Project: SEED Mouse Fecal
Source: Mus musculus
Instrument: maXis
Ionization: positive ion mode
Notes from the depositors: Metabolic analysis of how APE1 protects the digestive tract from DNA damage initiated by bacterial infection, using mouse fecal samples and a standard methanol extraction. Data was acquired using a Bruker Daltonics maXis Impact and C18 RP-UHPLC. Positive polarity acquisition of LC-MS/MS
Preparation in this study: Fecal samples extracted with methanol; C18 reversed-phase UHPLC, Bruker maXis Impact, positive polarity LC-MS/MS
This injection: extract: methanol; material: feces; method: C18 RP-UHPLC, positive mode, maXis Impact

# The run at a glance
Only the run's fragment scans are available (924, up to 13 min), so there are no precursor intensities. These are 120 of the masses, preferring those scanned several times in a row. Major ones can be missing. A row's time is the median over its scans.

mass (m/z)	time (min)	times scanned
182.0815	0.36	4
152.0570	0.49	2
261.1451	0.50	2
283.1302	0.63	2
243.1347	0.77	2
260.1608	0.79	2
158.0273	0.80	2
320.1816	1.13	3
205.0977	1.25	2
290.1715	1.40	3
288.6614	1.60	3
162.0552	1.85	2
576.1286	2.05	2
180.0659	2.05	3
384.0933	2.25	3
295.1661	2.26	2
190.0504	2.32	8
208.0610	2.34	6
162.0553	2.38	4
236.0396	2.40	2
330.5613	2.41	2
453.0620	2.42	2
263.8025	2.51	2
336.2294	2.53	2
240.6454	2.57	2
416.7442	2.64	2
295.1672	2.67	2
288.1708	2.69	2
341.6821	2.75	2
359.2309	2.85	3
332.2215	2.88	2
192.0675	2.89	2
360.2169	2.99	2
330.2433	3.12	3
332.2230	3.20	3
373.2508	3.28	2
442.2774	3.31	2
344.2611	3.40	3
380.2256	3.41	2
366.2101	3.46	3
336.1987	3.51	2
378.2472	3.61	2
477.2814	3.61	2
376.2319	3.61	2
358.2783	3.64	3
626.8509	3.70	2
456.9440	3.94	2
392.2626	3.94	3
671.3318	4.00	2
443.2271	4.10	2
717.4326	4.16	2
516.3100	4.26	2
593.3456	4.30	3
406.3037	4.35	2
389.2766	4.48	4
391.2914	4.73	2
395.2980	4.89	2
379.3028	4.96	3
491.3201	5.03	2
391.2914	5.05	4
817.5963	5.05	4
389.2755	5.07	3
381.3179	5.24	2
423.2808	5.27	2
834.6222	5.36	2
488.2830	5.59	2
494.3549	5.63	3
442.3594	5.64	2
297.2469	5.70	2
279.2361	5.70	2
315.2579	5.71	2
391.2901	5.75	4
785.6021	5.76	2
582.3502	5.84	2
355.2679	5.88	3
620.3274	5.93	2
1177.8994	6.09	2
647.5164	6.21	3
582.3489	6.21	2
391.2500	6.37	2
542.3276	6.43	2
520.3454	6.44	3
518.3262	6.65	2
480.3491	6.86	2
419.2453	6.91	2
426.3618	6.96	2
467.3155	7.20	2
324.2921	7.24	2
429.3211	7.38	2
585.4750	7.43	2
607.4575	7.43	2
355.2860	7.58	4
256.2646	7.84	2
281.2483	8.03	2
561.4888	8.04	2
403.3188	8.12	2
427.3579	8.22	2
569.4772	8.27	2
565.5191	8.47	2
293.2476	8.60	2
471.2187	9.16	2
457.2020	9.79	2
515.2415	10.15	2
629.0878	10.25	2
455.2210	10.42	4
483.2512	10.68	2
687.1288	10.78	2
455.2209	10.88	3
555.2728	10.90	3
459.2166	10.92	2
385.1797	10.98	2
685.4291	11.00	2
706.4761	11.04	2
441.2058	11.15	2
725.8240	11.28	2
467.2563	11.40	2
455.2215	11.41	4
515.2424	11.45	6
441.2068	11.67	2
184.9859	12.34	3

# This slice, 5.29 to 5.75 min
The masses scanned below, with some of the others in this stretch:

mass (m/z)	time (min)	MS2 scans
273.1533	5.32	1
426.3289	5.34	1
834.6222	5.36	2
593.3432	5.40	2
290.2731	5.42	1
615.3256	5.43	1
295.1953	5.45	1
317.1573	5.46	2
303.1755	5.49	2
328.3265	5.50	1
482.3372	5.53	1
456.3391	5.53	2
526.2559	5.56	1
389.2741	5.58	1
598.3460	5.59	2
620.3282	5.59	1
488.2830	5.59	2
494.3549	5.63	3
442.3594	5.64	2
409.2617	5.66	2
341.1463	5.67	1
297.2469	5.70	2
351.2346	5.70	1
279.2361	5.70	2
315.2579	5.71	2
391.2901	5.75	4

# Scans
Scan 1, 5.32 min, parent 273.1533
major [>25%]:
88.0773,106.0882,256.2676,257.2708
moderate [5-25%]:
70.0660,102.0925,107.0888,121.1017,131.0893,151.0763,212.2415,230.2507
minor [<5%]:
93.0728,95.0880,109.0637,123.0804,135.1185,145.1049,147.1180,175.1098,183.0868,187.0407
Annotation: Tentative composition C17H21O3+. This scan alone may not settle the call. Much of the strong signal is not assigned to this ion.

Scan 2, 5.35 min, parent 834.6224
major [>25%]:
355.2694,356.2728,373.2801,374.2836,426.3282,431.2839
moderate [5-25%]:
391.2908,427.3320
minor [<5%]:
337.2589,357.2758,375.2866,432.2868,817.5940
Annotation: [2M+NH4]+ of C24H40O5; a weak lead is cholic acid, CC(CCC(=O)O)C1CCC2C3C(O)CC4CC(O)CCC4(C)C3CC(O)C12C or something close to it. This ion alone may not settle the call.
Peaks:
- 431.2839 = C26H39O5+

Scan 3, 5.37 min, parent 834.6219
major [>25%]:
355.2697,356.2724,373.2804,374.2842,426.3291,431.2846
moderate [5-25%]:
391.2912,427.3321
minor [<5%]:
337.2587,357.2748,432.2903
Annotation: [2M+NH4]+ of C24H40O5; a weak lead is cholic acid, CC(CCC(=O)O)C1CCC2C3C(O)CC4CC(O)CCC4(C)C3CC(O)C12C or something close to it. This ion alone may not settle the call.
Peaks:
- 337.2587 = C17H37O6+

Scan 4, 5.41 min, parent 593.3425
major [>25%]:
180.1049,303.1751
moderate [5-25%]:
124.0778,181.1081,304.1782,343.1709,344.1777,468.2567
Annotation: Tentative composition C33H45N4O6+. This scan alone may not settle the call.

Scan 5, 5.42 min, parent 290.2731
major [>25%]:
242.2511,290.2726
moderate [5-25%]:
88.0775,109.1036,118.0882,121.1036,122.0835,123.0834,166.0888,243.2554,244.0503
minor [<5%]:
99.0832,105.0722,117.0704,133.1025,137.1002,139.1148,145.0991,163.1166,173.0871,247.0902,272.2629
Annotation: Tentative composition C16H36NO3+.
Chance of each structure for C16H36NO3 [M]+:
- dodecyl-hydroxy-bis(2-hydroxyethyl)azanium, CCCCCCCCCCCC[N+](O)(CCO)CCO, p=43%
- something else, p=57%
Peaks:
- 88.0775 = C4H10NO+
- 105.0722 = C8H9+
- 109.1036 = C8H13+
- 118.0882 = C5H12NO2+
- 121.1036 = C9H13+
- 122.0835 = C4H12NO3+
- 242.2511 = C15H32NO+ (CH4O2 lost)
- 272.2629 = C16H34NO2+ (H2O lost)
- 290.2726 = precursor

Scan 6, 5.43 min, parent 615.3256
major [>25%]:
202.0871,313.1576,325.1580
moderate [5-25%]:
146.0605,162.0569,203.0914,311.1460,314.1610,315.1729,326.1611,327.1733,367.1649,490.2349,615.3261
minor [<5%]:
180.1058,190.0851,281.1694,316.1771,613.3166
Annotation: Tentatively Urobilinogen, CCC1=C(C)C(Cc2[nH]c(Cc3[nH]c(CC4NC(=O)C(C)=C4CC)c(C)c3CCC(=O)O)c(CCC(=O)O)c2C)NC1=O (C33H44N4O6, [M+Na]+). Class: Tetrapyrroles and derivatives.
Chance of each structure for C33H44N4O6 [M+Na]+:
- Urobilinogen, CCC1=C(C)C(Cc2[nH]c(Cc3[nH]c(CC4NC(=O)C(C)=C4CC)c(C)c3CCC(=O)O)c(CCC(=O)O)c2C)NC1=O, p=55%
- CCC1=C(C)C(Cc2[nH]c(Cc3[nH]c(CC4NC(=O)C(CC)=C4C)c(C)c3CCC(=O)O)c(CCC(=O)O)c2C)NC1=O, p=16%
- something else, p=29%
Peaks:
- 146.0605 = C9H8NO+
- 162.0569 = C9H8NO2+

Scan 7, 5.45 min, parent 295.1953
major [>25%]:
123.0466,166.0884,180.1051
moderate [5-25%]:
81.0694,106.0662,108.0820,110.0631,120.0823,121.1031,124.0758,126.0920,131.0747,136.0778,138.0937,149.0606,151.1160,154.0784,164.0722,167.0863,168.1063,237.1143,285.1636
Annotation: Fragments with one fitting formula: 121.1031 C9H13+, 108.0820 C7H10N+. No confident formula. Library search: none.

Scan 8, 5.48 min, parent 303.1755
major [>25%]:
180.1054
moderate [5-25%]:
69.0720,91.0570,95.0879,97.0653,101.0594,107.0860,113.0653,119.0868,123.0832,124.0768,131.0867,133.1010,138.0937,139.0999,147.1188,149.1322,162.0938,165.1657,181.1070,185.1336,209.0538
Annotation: Tentative composition C17H23N2O3+. This scan alone may not settle the call. Much of the strong signal is not assigned to this ion.

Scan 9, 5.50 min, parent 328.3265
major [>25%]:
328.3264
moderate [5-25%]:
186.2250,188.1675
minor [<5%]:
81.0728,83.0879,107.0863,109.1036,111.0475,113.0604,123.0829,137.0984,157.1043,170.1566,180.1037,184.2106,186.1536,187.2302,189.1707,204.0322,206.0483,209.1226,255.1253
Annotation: Tentative composition C20H42NO2+. This scan alone may not settle the call.
Chance of each structure for C20H41NO2 [M]+:
- 8-[decyl(dimethyl)azaniumyl]octanoate, CCCCCCCCCC[N+](C)(C)CCCCCCCC(=O)[O-], p=13%
- something else, p=87%
Peaks:
- 107.0863 = C8H11+
- 109.1036 = C8H13+
- 113.0604 = C6H9O2+
- 123.0829 = C8H11O+
- 137.0984 = C9H13O+
- 170.1566 = C10H20NO+
- 188.1675 = C10H22NO2+
- 328.3264 = precursor

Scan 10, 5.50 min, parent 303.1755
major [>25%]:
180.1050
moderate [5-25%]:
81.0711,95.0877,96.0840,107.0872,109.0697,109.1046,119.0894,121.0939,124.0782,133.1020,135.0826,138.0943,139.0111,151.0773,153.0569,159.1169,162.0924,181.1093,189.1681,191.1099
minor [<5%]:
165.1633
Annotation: Tentative composition C17H23N2O3+. This scan alone may not settle the call. Much of the strong signal is not assigned to this ion.

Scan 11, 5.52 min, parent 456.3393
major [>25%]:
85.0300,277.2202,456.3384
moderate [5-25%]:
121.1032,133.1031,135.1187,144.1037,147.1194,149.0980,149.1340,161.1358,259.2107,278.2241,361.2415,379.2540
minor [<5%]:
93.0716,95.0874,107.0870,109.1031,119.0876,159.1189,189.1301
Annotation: Tentatively the lipid CAR 18:2;O2 (C25H45NO6, [M+H]+). This scan alone may not settle the call.
Peaks:
- 85.0300 = C4H5O2+
- 93.0716 = C7H9+
- 95.0874 = C7H11+
- 107.0870 = C8H11+
- 109.1031 = C8H13+
- 119.0876 = C9H11+
- 121.1032 = C9H13+
- 133.1031 = C10H13+
- 135.1187 = C10H15+
- 144.1037 = C7H14NO2+
- 147.1194 = C11H15+
- 149.0980 = C10H13O+
- 149.1340 = C11H17+
- 159.1189 = C12H15+
- 189.1301 = C13H17O+
- 277.2202 = C18H29O2+
- 361.2415 = C22H33O4+
- 379.2540 = C22H35O5+
- 456.3384 = precursor

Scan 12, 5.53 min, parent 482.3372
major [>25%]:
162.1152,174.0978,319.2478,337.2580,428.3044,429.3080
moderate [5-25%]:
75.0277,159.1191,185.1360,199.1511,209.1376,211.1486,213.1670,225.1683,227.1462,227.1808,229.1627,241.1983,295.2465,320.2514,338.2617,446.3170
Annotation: Tentatively CSCCNC(=O)CCC(C)C1CCC2C3C(O)CC4CC(O)CCC4(C)C3CC(O)C12C (C27H47NO4S, [M+H]+). Class: Steroids and steroid derivatives.
Chance of each structure for C27H47NO4S [M+H]+:
- CSCCNC(=O)CCC(C)C1CCC2C3C(O)CC4CC(O)CCC4(C)C3CC(O)C12C, p=52%
- CSCCNC(=O)CCC(C)C1CCC2C3C(O)C(O)C4CC(O)CCC4(C)C3CCC12C, p=9%
- something else, p=39%
Peaks:
- 75.0277 = C3H7S+
- 162.1152 = C7H16NO3+
- 185.1360 = C11H21S+
- 209.1376 = C13H21S+
- 211.1486 = C16H19+
- 225.1683 = C14H25S+
- 227.1808 = C17H23+
- 229.1627 = C13H25OS+
- 295.2465 = C19H35S+
- 319.2478 = C21H35S+
- 428.3044 = C27H42NOS+ (3 H2O lost)

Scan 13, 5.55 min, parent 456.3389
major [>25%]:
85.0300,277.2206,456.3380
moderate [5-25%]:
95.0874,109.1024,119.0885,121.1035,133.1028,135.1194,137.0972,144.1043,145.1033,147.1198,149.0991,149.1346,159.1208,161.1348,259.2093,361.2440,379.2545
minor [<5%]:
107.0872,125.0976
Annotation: Tentatively the lipid CAR 18:2;O2 (C25H45NO6, [M+H]+). This scan alone may not settle the call.
Peaks:
- 85.0300 = C4H5O2+
- 95.0874 = C7H11+
- 107.0872 = C8H11+
- 109.1024 = C8H13+
- 121.1035 = C9H13+
- 125.0976 = C8H13O+
- 133.1028 = C10H13+
- 137.0972 = C9H13O+
- 144.1043 = C7H14NO2+
- 145.1033 = C11H13+
- 149.1346 = C11H17+
- 161.1348 = C12H17+
- 277.2206 = C18H29O2+
- 456.3380 = precursor

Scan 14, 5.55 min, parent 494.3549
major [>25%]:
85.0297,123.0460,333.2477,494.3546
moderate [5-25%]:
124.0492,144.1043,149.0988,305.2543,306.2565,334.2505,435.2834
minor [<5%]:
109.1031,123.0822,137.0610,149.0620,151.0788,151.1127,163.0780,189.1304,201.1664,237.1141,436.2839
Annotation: Tentative composition C28H48NO6+. This scan alone may not settle the call.
Peaks:
- 85.0297 = C4H5O2+
- 109.1031 = C8H13+
- 123.0460 = C7H7O2+
- 123.0822 = C8H11O+
- 144.1043 = C7H14NO2+
- 149.0620 = C9H9O2+
- 163.0780 = C10H11O2+
- 189.1304 = C13H17O+
- 201.1664 = C15H21+
- 237.1141 = C13H17O4+
- 333.2477 = C21H33O3+
- 494.3546 = precursor

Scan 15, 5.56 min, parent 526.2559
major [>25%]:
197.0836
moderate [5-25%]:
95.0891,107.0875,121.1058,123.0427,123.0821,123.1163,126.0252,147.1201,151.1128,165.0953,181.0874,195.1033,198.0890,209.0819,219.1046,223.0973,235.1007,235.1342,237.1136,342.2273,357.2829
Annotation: Fragments with one fitting formula: 107.0875 C8H11+. No confident formula. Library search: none.

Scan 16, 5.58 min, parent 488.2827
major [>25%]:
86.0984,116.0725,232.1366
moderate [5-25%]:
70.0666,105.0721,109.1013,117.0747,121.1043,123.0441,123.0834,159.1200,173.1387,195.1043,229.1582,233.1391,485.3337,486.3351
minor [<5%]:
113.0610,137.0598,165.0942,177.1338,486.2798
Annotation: Ion C26H38N3O6+, likely [M+H]+ of C26H37N3O6; structure open. Class: Carboxylic acids and derivatives.
Peaks:
- 70.0666 = C4H8N+
- 86.0984 = C5H12N+
- 105.0721 = C8H9+
- 109.1013 = C8H13+
- 113.0610 = C6H9O2+
- 116.0725 = C5H10NO2+
- 123.0441 = C7H7O2+
- 137.0598 = C8H9O2+
- 195.1043 = C11H15O3+
- 232.1366 = C14H18NO2+

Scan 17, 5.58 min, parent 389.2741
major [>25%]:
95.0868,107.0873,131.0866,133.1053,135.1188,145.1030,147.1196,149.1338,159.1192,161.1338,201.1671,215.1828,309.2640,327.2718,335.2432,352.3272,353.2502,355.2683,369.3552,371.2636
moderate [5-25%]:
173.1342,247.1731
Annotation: The ion is C24H37O4+. Class: Steroids and steroid derivatives. This scan alone may not settle the call.
Peaks:
- 95.0868 = C7H11+
- 107.0873 = C8H11+
- 131.0866 = C10H11+
- 135.1188 = C10H15+
- 145.1030 = C11H13+
- 149.1338 = C11H17+
- 159.1192 = C12H15+
- 161.1338 = C12H17+
- 173.1342 = C13H17+
- 201.1671 = C15H21+
- 215.1828 = C16H23+
- 247.1731 = C16H23O2+
- 327.2718 = C23H35O+ (CH2O3 lost)
- 353.2502 = C24H33O2+ (2 H2O lost)
- 371.2636 = C24H35O3+ (H2O lost)

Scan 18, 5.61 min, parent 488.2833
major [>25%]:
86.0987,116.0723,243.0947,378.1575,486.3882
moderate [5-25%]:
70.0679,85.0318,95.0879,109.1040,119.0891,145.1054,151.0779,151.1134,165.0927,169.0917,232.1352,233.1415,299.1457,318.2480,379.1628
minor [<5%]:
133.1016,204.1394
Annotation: Ion C26H38N3O6+, likely [M+H]+ of C26H37N3O6; structure open. Class: Carboxylic acids and derivatives. This scan alone may not settle the call.
Peaks:
- 86.0987 = C5H12N+
- 116.0723 = C5H10NO2+
- 133.1016 = C10H13+
- 151.0779 = C9H11O2+
- 151.1134 = C10H15O+
- 165.0927 = C10H13O2+
- 204.1394 = C13H18NO+
- 232.1352 = C14H18NO2+
- 243.0947 = C17H11N2+
- 318.2480 = C20H32NO2+

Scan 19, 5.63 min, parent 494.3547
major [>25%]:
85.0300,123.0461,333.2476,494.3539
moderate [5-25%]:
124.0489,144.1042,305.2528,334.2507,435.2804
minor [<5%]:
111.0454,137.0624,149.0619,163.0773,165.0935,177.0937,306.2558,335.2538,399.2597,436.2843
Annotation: Tentative composition C28H48NO6+. This scan alone may not settle the call.
Peaks:
- 85.0300 = C4H5O2+
- 111.0454 = C6H7O2+
- 123.0461 = C7H7O2+
- 144.1042 = C7H14NO2+
- 149.0619 = C9H9O2+
- 163.0773 = C10H11O2+
- 165.0935 = C10H13O2+
- 333.2476 = C21H33O3+
- 435.2804 = C25H39O6+ (C3H9N lost)
- 494.3539 = precursor

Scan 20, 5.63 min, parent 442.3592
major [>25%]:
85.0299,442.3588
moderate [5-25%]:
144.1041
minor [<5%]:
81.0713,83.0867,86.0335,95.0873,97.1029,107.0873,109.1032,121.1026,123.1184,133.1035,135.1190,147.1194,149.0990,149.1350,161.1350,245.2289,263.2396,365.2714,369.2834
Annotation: Tentatively the lipid CAR 18:1;O (C25H47NO5, [M+H]+). This scan alone may not settle the call.
Peaks:
- 81.0713 = C6H9+
- 83.0867 = C6H11+
- 85.0299 = C4H5O2+
- 95.0873 = C7H11+
- 97.1029 = C7H13+
- 109.1032 = C8H13+
- 121.1026 = C9H13+
- 123.1184 = C9H15+
- 133.1035 = C10H13+
- 135.1190 = C10H15+
- 144.1041 = C7H14NO2+
- 147.1194 = C11H15+
- 149.1350 = C11H17+
- 161.1350 = C12H17+
- 263.2396 = C18H31O+
- 365.2714 = C22H37O4+
- 442.3588 = precursor

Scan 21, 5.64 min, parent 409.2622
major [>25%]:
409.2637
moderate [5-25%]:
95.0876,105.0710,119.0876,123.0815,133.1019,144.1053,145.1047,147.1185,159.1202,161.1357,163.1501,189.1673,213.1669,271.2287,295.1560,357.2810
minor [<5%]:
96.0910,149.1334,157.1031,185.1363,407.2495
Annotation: Fragments with one fitting formula: 163.1501 C12H19+, 95.0876 C7H11+. No confident formula. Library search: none.

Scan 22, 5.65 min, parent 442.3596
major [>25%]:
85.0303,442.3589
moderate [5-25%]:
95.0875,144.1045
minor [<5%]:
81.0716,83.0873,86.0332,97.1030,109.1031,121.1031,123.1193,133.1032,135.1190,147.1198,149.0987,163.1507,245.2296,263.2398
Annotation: Probably CAR 18:1;O, C25H47NO5, as [M+H]+.
Peaks:
- 81.0716 = C6H9+
- 85.0303 = C4H5O2+
- 95.0875 = C7H11+
- 97.1030 = C7H13+
- 109.1031 = C8H13+
- 121.1031 = C9H13+
- 144.1045 = C7H14NO2+
- 163.1507 = C12H19+
- 263.2398 = C18H31O+
- 442.3589 = precursor

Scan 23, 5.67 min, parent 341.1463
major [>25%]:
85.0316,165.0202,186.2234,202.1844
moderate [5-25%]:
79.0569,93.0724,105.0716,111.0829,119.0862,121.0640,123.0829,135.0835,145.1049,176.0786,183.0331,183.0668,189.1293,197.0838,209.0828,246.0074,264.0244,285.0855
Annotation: Mass differences fit C4H8 to 285.0855. Fragments with one fitting formula: 123.0829 C8H11O+. No confident formula. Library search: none.

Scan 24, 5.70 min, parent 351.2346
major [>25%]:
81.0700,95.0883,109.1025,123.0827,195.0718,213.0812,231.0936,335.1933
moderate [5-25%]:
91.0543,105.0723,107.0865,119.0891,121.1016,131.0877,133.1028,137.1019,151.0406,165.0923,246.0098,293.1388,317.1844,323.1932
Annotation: Fragments with one fitting formula: 123.0827 C8H11O+, 109.1025 C8H13+, 107.0865 C8H11+. No confident formula. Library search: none.

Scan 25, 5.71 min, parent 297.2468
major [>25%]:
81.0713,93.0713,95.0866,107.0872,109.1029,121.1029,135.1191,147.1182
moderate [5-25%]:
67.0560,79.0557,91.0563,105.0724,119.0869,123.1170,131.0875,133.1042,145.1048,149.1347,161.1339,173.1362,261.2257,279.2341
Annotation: Tentatively the lipid FA 18:2;O (C18H32O3, [M+H]+).
Peaks:
- 67.0560 = C5H7+
- 79.0557 = C6H7+
- 81.0713 = C6H9+
- 91.0563 = C7H7+
- 93.0713 = C7H9+
- 95.0866 = C7H11+
- 107.0872 = C8H11+
- 109.1029 = C8H13+
- 119.0869 = C9H11+
- 121.1029 = C9H13+
- 123.1170 = C9H15+
- 131.0875 = C10H11+
- 135.1191 = C10H15+
- 147.1182 = C11H15+
- 149.1347 = C11H17+
- 161.1339 = C12H17+
- 279.2341 = C18H31O2+ (H2O lost)

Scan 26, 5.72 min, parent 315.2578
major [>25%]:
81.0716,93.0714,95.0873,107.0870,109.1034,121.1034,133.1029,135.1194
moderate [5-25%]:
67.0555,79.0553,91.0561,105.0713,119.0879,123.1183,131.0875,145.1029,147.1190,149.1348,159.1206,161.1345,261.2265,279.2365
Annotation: Ion C18H35O4+, likely [M+H]+ of C18H34O4; structure open.
Chance of each structure for C18H34O4 [M+H]+:
- 18-hydroxy-(9,10)-epoxy-octadecanoate, O=C(O)CCCCCCCC1OC1CCCCCCCCO, p=11%
- something else, p=89%
Peaks:
- 67.0555 = C5H7+
- 79.0553 = C6H7+
- 81.0716 = C6H9+
- 91.0561 = C7H7+
- 93.0714 = C7H9+
- 95.0873 = C7H11+
- 105.0713 = C8H9+
- 107.0870 = C8H11+
- 109.1034 = C8H13+
- 119.0879 = C9H11+
- 121.1034 = C9H13+
- 123.1183 = C9H15+
- 131.0875 = C10H11+
- 133.1029 = C10H13+
- 145.1029 = C11H13+
- 147.1190 = C11H15+
- 149.1348 = C11H17+
- 161.1345 = C12H17+
- 279.2365 = C18H31O2+ (2 H2O lost)

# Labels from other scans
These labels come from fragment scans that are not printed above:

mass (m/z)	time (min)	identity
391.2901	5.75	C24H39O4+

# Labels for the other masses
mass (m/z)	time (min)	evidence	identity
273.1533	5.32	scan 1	tentatively C17H21O3+ (the spectrum may be mixed)
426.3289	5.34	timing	probably [M+NH4]+ of the molecule that gives 834.6222 (tentatively cholic acid or an isomer)
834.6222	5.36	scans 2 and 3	tentatively cholic acid or an isomer, C24H40O5 [2M+NH4]+
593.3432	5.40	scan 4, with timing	probably [M+H]+ of the molecule that gives 615.3256 (tentatively Urobilinogen)
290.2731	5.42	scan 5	tentatively C16H36NO3+
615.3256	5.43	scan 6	tentatively Urobilinogen, C33H44N4O6 [M+Na]+
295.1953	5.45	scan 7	unknown
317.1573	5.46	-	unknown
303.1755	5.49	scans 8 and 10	tentatively C17H23N2O3+ (the spectrum may be mixed)
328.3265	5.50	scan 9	tentatively C20H42NO2+
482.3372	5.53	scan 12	tentatively CSCCNC(=O)CCC(C)C1CCC2C3C(O)CC4CC(O)CCC4(C)C3CC(O)C12C, C27H47NO4S [M+H]+
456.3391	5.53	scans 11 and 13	tentatively CAR 18:2;O2, C25H45NO6 [M+H]+
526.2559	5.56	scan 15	unknown
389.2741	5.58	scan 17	probably C24H37O4+
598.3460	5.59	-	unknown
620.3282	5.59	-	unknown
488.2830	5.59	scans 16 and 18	probably C26H37N3O6 [M+H]+
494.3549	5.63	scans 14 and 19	tentatively C28H48NO6+
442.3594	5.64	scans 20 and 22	likely CAR 18:1;O, C25H47NO5 [M+H]+
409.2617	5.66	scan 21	unknown
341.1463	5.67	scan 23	unknown
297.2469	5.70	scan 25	tentatively FA 18:2;O, C18H32O3 [M+H]+
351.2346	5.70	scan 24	unknown
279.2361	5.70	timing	probably [M+H-H2O]+ of the molecule that gives 297.2469 (tentatively FA 18:2;O)
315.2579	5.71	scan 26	probably C18H34O4 [M+H]+

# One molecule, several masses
- At 5.36 min, 2 masses probably come from one molecule, tentatively cholic acid or an isomer (C24H40O5): 834.6222 [2M+NH4]+ and 426.3289 [M+NH4]+.
- At 5.43 min, 2 masses probably come from one molecule, tentatively Urobilinogen (C33H44N4O6): 615.3256 [M+Na]+ and 593.3432 [M+H]+.
- At 5.70 min, 2 masses probably come from one molecule, tentatively FA 18:2;O (C18H32O3): 297.2469 [M+H]+ and 279.2361 [M+H-H2O]+.